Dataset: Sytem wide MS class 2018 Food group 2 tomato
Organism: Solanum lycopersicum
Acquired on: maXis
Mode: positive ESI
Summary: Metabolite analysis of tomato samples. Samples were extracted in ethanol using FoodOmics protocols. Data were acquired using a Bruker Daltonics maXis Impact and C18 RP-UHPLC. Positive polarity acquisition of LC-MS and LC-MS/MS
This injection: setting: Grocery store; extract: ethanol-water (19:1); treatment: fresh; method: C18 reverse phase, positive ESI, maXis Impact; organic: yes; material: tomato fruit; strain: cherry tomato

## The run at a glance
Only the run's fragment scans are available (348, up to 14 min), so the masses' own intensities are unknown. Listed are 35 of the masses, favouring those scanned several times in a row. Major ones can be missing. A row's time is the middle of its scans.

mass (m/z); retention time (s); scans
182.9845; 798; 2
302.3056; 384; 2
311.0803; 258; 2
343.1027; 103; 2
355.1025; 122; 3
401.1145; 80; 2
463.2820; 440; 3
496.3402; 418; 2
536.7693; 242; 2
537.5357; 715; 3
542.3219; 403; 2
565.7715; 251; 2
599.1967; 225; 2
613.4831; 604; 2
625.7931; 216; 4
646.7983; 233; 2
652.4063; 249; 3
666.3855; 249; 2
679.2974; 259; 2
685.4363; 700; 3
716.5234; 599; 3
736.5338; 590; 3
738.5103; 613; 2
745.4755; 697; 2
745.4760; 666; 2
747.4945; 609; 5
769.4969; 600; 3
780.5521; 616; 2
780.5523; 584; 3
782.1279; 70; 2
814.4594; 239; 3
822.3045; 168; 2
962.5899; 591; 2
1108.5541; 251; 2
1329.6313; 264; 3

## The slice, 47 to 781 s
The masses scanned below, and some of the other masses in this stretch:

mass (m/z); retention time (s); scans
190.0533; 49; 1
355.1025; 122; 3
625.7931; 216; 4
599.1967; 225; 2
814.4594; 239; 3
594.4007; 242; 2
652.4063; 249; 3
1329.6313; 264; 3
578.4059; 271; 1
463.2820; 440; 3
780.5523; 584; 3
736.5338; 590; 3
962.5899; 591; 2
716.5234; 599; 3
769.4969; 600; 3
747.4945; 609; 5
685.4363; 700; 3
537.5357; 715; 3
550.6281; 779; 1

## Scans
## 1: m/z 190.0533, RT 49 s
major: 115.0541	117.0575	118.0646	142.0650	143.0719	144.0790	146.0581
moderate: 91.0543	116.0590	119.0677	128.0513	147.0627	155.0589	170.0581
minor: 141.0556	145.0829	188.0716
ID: Low-mass fragments fit 115.0541 C9H7+.

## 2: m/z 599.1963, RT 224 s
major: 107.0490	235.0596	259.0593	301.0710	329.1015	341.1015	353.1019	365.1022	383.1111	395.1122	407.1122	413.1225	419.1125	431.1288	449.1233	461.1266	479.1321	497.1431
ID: Likely Phloretin + C-Hex, C-Hex, O=C(CCc1ccc(O)cc1)c1c(O)c(C2OC(CO)C(O)C(O)C2O)c(O)c(C2OC(CO)C(O)C(O)C2O)c1O (C27H34O15, [M+H]+). Class: Linear 1,3-diarylpropanoids.
Peak formulas, by exact mass: 497.1431 C26H25O10+; 479.1321 C26H23O9+; 461.1266 C19H25O13+; 449.1233 C25H21O8+; 419.1125 C24H19O7+; 341.1015 C19H17O6+; 329.1015 C18H17O6+; 301.0710 C16H13O6+; 259.0593 C14H11O5+; 235.0596 C12H11O5+; 107.0490 C7H7O+ hydroxybenzyl
Candidates for C27H34O15 [M+H]+, with the chance of each: Phloretin + C-Hex, C-Hex, O=C(CCc1ccc(O)cc1)c1c(O)c(C2OC(CO)C(O)C(O)C2O)c(O)c(C2OC(CO)C(O)C(O)C2O)c1O (76%); O=C(CCc1cc(C2OC(CO)C(O)C(O)C2O)c(O)c(C2OC(CO)C(O)C(O)C2O)c1)c1c(O)cc(O)cc1O (4%); not listed (20%)

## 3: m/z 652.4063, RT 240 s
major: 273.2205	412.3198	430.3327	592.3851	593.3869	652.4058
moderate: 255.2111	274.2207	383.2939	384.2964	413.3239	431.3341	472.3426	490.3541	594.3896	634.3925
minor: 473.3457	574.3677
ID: C35H58NO10+; most likely C35H57NO10 as [M+H]+. No structure assigned. Class: Steroids and steroid derivatives.
Peak formulas, by exact mass: 652.4058 C35H58NO10+ (precursor); 634.3925 C35H56NO9+ (H2O lost); 592.3851 C33H54NO8+ (C2H4O2 lost); 490.3541 C29H48NO5+; 472.3426 C29H46NO4+; 430.3327 C27H44NO3+; 412.3198 C27H42NO2+; 383.2939 C26H39O2+; 273.2205 C19H29O+; 255.2111 C19H27+
Candidates for C35H57NO10 [M+H]+, with the chance of each: CC(=O)OC1CC(CO)CNC12OC1CC3C4CCC5CC(OC6OC(CO)C(O)C(O)C6O)CCC5(C)C4CCC3(C)C1C2C (in silico) (15%); not listed (85%)

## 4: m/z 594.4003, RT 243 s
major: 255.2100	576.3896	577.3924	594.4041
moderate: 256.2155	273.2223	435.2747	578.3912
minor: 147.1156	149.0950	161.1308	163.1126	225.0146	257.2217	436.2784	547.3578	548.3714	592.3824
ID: C33H56NO8+; most likely C33H55NO8 as [M+H]+. No structure assigned. Class: Steroids and steroid derivatives.
Peak formulas, by exact mass: 594.4041 C33H56NO8+ (precursor); 576.3896 C33H54NO7+ (H2O lost); 435.2747 C25H39O6+; 273.2223 C19H29O+; 255.2100 C19H27+
Candidates for C33H55NO8 [M+H]+, with the chance of each: CC1CNC2(OC3CC4C5CCC6CC(OC7OC(CO)C(O)C(O)C7O)CCC6(C)C5CCC4(C)C3C2C)C(O)C1 (in silico) (18%); not listed (82%)

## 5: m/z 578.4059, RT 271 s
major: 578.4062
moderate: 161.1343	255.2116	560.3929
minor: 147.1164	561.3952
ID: Composition C33H56NO7+; not identified further. Class: Steroids and steroid derivatives.
Peak formulas, by exact mass: 578.4062 C33H56NO7+ (precursor); 560.3929 C33H54NO6+ (H2O lost); 255.2116 C19H27+; 147.1164 C11H15+
Candidates, with the chance of each: CC1CCC2(NC1)OC1CC3C4CCC5CC(OC6OC(CO)C(O)C(O)C6O)CCC5(C)C4CCC3(C)C1C2C as [M+H]+ (36%); Capsicastrine, CC1CCC(C(C)C2C(O)CC3C4CC=C5CC(OC6OC(CO)C(O)C(O)C6O)CCC5(C)C4CCC32C)NC1 as [M+H]+ (14%); Jurubin, CC(CCC1(O)OC2CC3C4CCC5CC(N)CCC5(C)C4CCC3(C)C2C1C)COC1OC(CO)C(O)C(O)C1O as [M+H-H2O]+ (14%); CCCCCCC(C)(O)C1CCC2C3CC(OC(C)=O)C4CC(OC(=O)NCC(=O)OC)CCC4(C)C3CCC21C as [M+H]+ (4%); not listed (32%)

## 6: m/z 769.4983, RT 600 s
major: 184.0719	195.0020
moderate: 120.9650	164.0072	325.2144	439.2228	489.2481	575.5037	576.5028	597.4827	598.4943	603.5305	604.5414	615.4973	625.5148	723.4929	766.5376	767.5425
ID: C40H75NaO10P+; most likely C40H75O10P as [M+Na]+. No structure assigned. Class: Glycerophospholipids.
Peak formulas, by exact mass: 723.4929 C39H73NaO8P+ (CH2O2 lost); 575.5037 C37H67O4+; 439.2228 C21H37NaO6P+; 195.0020 C3H9NaO6P+; 164.0072 C6H5NaO4+•

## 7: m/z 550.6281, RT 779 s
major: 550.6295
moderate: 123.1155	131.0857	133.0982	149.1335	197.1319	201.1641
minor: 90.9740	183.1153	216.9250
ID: Ion formula probably C38H80N+.

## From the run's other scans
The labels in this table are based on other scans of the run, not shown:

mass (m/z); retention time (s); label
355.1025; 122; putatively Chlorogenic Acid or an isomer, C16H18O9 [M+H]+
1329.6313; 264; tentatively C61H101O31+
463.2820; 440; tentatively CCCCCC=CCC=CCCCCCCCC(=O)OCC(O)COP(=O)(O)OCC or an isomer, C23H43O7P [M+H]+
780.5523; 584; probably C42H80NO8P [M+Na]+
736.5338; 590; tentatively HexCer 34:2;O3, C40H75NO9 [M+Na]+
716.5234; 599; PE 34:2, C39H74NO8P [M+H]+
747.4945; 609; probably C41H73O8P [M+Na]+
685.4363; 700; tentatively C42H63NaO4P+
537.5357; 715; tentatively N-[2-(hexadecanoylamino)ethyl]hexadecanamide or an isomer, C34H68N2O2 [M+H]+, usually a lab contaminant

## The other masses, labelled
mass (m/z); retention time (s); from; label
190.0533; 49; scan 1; unlabelled
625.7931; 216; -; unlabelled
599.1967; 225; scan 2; likely Phloretin + C-Hex, C-Hex, C27H34O15 [M+H]+
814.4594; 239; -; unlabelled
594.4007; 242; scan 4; probably C33H55NO8 [M+H]+
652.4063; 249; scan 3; probably C35H57NO10 [M+H]+
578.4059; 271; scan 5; C33H56NO7+
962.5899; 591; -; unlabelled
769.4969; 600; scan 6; probably C40H75O10P [M+Na]+
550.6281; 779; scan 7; tentatively C38H80N+